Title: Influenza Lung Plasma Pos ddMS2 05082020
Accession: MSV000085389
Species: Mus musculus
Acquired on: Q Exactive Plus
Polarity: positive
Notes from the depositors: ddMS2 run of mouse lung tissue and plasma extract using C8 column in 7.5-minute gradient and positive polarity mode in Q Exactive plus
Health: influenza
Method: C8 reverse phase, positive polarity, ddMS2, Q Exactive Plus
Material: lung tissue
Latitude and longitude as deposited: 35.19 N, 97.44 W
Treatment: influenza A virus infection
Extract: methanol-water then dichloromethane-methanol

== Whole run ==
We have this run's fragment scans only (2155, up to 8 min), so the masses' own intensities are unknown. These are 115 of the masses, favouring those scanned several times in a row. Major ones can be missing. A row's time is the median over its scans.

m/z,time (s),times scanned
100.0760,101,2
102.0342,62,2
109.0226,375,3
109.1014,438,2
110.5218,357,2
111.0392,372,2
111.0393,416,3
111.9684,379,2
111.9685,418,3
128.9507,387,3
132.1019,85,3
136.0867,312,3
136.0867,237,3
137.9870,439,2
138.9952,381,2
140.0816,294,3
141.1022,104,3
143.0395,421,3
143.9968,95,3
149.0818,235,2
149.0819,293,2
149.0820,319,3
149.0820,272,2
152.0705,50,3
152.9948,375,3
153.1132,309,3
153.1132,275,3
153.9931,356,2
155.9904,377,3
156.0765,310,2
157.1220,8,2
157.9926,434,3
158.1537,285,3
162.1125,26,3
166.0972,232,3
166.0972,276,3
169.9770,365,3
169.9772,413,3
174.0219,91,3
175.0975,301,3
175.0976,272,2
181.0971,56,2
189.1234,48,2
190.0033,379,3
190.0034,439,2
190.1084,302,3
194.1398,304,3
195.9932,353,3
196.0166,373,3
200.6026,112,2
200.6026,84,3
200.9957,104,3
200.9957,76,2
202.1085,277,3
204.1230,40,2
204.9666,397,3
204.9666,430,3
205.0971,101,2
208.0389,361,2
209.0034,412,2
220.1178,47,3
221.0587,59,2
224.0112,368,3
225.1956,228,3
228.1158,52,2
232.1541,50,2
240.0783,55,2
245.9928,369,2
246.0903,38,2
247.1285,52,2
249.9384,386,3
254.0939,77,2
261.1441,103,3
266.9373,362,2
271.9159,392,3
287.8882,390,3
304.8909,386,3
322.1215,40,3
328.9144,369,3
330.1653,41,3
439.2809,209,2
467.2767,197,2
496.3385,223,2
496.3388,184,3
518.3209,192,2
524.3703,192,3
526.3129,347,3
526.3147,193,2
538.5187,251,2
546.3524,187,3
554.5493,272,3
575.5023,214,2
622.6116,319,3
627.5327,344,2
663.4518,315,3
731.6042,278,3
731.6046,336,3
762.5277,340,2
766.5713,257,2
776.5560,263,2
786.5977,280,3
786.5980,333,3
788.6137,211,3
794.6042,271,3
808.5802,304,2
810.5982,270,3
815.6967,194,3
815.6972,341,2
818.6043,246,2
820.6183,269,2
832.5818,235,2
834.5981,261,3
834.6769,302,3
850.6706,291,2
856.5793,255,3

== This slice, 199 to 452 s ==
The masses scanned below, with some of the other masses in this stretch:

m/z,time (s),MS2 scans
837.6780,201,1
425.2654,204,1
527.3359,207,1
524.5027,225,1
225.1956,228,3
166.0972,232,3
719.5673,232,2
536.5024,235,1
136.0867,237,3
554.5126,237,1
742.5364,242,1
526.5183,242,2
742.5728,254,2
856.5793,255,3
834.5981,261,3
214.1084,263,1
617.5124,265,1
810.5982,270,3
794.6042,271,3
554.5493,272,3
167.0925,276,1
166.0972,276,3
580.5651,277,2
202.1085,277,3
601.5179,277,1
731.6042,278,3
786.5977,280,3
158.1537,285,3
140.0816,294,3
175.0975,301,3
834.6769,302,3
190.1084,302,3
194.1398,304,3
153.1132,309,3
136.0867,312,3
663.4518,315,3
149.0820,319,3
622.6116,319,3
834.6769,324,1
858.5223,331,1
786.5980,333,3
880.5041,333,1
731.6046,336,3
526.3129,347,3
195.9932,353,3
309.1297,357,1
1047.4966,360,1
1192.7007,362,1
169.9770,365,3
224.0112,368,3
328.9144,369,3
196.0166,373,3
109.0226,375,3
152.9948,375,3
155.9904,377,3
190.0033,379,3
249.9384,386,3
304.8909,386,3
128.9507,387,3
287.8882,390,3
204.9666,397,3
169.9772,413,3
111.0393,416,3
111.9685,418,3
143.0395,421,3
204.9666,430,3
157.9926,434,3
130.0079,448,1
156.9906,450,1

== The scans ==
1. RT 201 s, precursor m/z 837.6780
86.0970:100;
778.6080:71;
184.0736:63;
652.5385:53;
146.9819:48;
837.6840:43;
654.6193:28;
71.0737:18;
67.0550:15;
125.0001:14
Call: Tentatively the lipid SM 42:1;O2 (C47H95N2O6P, [M+Na]+). Another ion of the same compound would help confirm this.
Fragment ions:
67.0550 C5H7+
86.0970 C5H12N+
146.9819 C2H5NaO4P+
778.6080 C44H86NNaO6P+
837.6840 precursor

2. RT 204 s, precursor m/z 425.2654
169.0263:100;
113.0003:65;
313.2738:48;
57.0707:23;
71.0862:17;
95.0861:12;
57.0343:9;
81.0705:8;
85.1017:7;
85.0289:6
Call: Tentatively CCCCCCCCCCCCCCCC(=O)OCC(O)COP(=O)(O)OC or a related isomer (C20H41O7P, [M+H]+).
Fragment ions:
57.0343 C3H5O+
57.0707 C4H9+
71.0862 C5H11+
81.0705 C6H9+
85.0289 C4H5O2+
85.1017 C6H13+
95.0861 C7H11+
113.0003 CH6O4P+
169.0263 C4H10O5P+
313.2738 C19H37O3+

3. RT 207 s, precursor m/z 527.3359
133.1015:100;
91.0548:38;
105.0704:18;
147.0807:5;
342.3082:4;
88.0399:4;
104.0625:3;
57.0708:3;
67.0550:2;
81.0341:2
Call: C32H47O6+; most likely C32H46O6 as [M+H]+. No structure assigned.
Fragment ions:
91.0548 C7H7+
105.0704 C8H9+
133.1015 C10H13+
147.0807 C10H11O+

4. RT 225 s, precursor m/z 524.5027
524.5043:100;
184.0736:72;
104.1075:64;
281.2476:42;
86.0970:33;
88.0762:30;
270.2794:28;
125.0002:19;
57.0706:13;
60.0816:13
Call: Small ions: 104.1075 C5H14NO+, 88.0762 C4H10NO+, 86.0970 C5H12N+, 60.0816 C3H10N+, 57.0706 C4H9+. Formula: undetermined. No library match.

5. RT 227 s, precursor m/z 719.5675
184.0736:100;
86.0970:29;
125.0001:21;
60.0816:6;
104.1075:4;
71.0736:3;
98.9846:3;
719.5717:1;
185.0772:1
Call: C39H80N2O7P+; most likely C39H79N2O7P as [M+H]+. No structure assigned.
Fragment ions:
60.0816 C3H10N+
86.0970 C5H12N+
125.0001 C2H6O4P+
184.0736 C5H15NO4P+
719.5717 precursor

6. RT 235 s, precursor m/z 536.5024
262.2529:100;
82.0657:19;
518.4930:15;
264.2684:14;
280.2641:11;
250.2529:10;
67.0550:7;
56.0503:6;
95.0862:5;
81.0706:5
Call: C34H66NO3+; most likely C34H65NO3 as [M+H]+. No structure assigned. Class: Sphingolipids.
Fragment ions:
56.0503 C3H6N+
67.0550 C5H7+
81.0706 C6H9+
82.0657 C5H8N+
95.0862 C7H11+
250.2529 C17H32N+
262.2529 C18H32N+
264.2684 C18H34N+
280.2641 C18H34NO+
518.4930 C34H64NO2+

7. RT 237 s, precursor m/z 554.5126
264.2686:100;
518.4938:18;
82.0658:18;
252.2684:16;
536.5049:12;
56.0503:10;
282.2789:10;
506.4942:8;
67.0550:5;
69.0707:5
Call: C34H68NO4+; most likely C34H67NO4 as [M+H]+. No structure assigned. Class: Sphingolipids.
Fragment ions:
56.0503 C3H6N+
67.0550 C5H7+
69.0707 C5H9+
82.0658 C5H8N+
252.2684 C17H34N+
264.2686 C18H34N+
282.2789 C18H36NO+
506.4942 C33H64NO2+
518.4938 C34H64NO2+
536.5049 C34H66NO3+

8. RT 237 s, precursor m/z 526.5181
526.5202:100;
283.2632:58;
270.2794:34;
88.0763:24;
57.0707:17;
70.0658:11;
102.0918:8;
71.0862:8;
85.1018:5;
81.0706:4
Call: The ion is C33H68NO3+.
Fragment ions:
57.0707 C4H9+
71.0862 C5H11+
81.0706 C6H9+
85.1018 C6H13+
270.2794 C17H36NO+
283.2632 C18H35O2+
526.5202 precursor

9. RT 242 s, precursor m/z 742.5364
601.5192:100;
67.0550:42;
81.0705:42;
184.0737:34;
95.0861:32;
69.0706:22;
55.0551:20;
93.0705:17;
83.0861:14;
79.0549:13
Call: The ion is C39H78NNaO8P+. Class: Glycerophospholipids. Another ion of the same compound would help confirm this.
Fragment ions:
55.0551 C4H7+
67.0550 C5H7+
69.0706 C5H9+
79.0549 C6H7+
81.0705 C6H9+
83.0861 C6H11+
93.0705 C7H9+
95.0861 C7H11+
601.5192 C37H70NaO4+

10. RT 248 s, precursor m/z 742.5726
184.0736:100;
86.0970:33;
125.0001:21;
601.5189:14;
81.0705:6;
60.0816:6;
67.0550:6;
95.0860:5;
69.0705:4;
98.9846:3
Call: [M+H]+ of PC O-34:3, C42H80NO7P (rule-based lipid annotation).
Fragment ions:
60.0816 C3H10N+
67.0550 C5H7+
81.0705 C6H9+
86.0970 C5H12N+
95.0860 C7H11+
125.0001 C2H6O4P+
184.0736 C5H15NO4P+
601.5189 C39H69O4+

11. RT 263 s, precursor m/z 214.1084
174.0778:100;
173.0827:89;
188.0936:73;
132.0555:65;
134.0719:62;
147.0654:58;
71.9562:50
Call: Ion formula probably C11H12N5+.
Fragment ions:
132.0555 C7H6N3+
134.0719 C7H8N3+
173.0827 C9H9N4+
174.0778 C8H8N5+
188.0936 C9H10N5+

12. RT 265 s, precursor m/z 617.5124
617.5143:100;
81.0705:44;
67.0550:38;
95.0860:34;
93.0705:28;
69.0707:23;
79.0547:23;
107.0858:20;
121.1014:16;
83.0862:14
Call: Ion formula probably C39H69O5+.
Fragment ions:
67.0550 C5H7+
69.0707 C5H9+
79.0547 C6H7+
81.0705 C6H9+
83.0862 C6H11+
93.0705 C7H9+
95.0860 C7H11+
107.0858 C8H11+
121.1014 C9H13+
617.5143 precursor

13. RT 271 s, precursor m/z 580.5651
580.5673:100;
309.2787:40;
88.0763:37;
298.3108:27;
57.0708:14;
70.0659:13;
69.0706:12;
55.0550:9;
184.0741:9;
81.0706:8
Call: Ion formula probably C37H74NO3+.
Candidates for C37H74NO3 [M]+, with the chance of each:
CCCCCCCCC=CCCCCCCCC(=O)OCC[N+](C)(CCO)CCCCCCCCCCCCCC (in silico) (15%)
none of these (85%)
Fragment ions:
55.0550 C4H7+
57.0708 C4H9+
69.0706 C5H9+
70.0659 C4H8N+
81.0706 C6H9+
88.0763 C4H10NO+
298.3108 C19H40NO+
309.2787 C20H37O2+
580.5673 precursor

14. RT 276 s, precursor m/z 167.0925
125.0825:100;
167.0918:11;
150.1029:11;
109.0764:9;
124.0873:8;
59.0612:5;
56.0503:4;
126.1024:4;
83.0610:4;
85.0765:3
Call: C7H11N4O+; most likely C7H10N4O as [M+H]+. No structure assigned. Class: Organonitrogen compounds.
Candidates for C7H10N4O [M+H]+, with the chance of each:
CC(=O)Nc1nc(C)nc(C)n1 (in silico) (6%)
CC(=O)Nc1nnc(C)c(C)n1 (in silico) (5%)
N-[6-(methylamino)pyrimidin-4-yl]acetamide, CNc1cc(NC(C)=O)ncn1 (4%)
none of these (85%)
Fragment ions:
56.0503 C3H6N+
59.0612 C2H7N2+
109.0764 C6H9N2+
124.0873 C6H10N3+
125.0825 C5H9N4+
167.0918 precursor

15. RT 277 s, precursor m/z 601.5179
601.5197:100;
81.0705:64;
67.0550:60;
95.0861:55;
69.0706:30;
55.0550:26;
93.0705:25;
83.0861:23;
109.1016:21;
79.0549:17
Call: C39H69O4+; most likely C39H70O5 as [M+H-H2O]+. No structure assigned. Class: Glycerolipids.
Fragment ions:
55.0550 C4H7+
67.0550 C5H7+
69.0706 C5H9+
79.0549 C6H7+
81.0705 C6H9+
83.0861 C6H11+
93.0705 C7H9+
95.0861 C7H11+
109.1016 C8H13+
601.5197 precursor

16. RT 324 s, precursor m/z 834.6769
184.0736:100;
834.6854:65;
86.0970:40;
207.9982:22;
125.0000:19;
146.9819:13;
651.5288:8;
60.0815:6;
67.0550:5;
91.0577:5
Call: Small ions: 86.0970 C5H12N+, 67.0550 C5H7+, 60.0815 C3H10N+. Formula: undetermined. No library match.

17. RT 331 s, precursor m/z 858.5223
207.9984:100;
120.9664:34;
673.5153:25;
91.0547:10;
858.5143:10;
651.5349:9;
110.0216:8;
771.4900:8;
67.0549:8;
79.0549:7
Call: Likely the lipid PS 40:6 (C46H78NO10P, [M+Na]+). Another ion of the same compound would help confirm this.
Fragment ions:
67.0549 C5H7+
79.0549 C6H7+
91.0547 C7H7+
110.0216 C3H5NNaO2+
207.9984 C3H8NNaO6P+

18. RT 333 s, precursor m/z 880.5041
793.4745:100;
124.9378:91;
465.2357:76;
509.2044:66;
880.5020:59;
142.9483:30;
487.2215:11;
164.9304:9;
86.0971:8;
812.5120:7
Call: Elutes with scan 17, and the two masses fit one molecule, C46H78NO10P, as [M+Na]+ there and [M+2Na-H]+ here. Going by this scan only: Small ions: 86.0971 C5H12N+. Formula: undetermined. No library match.

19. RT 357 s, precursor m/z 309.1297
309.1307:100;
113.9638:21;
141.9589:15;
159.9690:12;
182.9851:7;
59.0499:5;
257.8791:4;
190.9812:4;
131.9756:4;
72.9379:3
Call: Small ions: 59.0499 C3H7O+. Formula: undetermined. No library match.

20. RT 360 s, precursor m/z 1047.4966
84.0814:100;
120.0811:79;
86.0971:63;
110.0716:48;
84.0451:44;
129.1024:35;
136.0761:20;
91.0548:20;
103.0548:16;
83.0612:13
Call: Small ions: 120.0811 C8H10N+, 110.0716 C5H8N3+, 103.0548 C8H7+, 91.0548 C7H7+, 86.0971 C5H12N+, 84.0814 C5H10N+, 84.0451 C4H6NO+, 83.0612 C4H7N2+. Formula: undetermined. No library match.

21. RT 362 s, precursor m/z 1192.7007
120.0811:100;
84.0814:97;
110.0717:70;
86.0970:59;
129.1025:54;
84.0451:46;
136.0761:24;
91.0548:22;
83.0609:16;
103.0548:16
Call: Ion formula probably C56H95N12O16+. What was isolated is the M+1 isotope of that ion.

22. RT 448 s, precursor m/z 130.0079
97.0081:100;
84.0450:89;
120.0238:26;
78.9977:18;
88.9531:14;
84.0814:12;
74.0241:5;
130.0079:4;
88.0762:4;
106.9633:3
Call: Probably not a sample metabolite as such: aluminium adduct ion, AlC3H5NO3+.

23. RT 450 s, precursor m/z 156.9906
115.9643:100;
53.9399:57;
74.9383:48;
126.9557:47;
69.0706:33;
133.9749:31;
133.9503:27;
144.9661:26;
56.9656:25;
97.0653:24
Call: Reads as inorganic or metal-containing ion.

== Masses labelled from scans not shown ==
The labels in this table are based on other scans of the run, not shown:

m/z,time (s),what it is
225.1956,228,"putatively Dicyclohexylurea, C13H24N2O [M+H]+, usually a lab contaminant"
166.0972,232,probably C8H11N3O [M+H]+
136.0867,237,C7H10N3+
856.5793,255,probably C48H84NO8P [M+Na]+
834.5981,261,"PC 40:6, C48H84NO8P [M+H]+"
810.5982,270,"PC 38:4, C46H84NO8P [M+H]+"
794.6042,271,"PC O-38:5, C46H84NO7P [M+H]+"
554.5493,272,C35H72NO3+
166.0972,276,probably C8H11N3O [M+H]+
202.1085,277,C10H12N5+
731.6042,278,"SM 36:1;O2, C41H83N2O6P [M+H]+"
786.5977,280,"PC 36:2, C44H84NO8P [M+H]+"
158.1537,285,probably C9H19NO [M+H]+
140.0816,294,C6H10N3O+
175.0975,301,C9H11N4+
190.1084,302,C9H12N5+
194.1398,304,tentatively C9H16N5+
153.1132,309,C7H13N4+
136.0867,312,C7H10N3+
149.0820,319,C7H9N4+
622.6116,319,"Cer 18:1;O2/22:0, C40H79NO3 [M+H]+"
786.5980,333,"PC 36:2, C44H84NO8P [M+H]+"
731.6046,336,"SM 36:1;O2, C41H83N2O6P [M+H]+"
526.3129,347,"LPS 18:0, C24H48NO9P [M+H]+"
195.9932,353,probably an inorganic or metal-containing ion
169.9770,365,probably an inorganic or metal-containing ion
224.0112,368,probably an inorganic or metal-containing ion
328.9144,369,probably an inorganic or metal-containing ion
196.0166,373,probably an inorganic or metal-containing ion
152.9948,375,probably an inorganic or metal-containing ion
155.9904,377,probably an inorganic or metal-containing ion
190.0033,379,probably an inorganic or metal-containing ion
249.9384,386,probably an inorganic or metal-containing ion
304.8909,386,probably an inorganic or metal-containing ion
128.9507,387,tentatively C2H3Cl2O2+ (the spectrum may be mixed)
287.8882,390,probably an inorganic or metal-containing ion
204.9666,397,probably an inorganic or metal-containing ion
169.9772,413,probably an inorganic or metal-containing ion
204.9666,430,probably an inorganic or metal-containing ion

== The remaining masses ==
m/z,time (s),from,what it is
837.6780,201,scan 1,"tentatively SM 42:1;O2, C47H95N2O6P [M+Na]+"
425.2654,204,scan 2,"tentatively CCCCCCCCCCCCCCCC(=O)OCC(O)COP(=O)(O)OC or an isomer, C20H41O7P [M+H]+"
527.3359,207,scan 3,probably C32H46O6 [M+H]+
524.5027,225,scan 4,unknown
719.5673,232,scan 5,probably C39H79N2O7P [M+H]+
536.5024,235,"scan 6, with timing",probably [M+H-H2O]+ of the molecule that gives 554.5126 (C34H67NO4)
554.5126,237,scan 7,probably C34H67NO4 [M+H]+
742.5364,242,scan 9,probably C39H78NNaO8P+
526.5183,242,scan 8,C33H68NO3+
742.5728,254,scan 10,"PC O-34:3, C42H80NO7P [M+H]+"
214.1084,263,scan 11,tentatively C11H12N5+
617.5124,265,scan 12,tentatively C39H69O5+
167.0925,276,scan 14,probably C7H10N4O [M+H]+
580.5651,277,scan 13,tentatively C37H74NO3+
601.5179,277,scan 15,probably C39H70O5 [M+H-H2O]+
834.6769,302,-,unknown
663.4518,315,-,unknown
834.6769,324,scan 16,unknown
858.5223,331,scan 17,"likely PS 40:6, C46H78NO10P [M+Na]+"
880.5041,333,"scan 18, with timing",probably [M+2Na-H]+ of the molecule that gives 858.5223 (likely PS 40:6)
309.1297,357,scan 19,unknown
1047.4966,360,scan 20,unknown
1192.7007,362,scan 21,perhaps an isotope peak of C56H95N12O16+
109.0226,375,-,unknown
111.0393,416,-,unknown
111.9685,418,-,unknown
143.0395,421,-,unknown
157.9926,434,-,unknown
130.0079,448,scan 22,probably an aluminium adduct ion
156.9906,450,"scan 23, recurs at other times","probably an inorganic or metal-containing ion (perhaps background, or a peak's tail)"

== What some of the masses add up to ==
- At 237 s, 2 masses probably come from one molecule, C34H67NO4: 554.5126 [M+H]+ and 536.5024 [M+H-H2O]+.
- At 331 s, 2 masses probably come from one molecule, likely PS 40:6 (C46H78NO10P): 858.5223 [M+Na]+ and 880.5041 [M+2Na-H]+.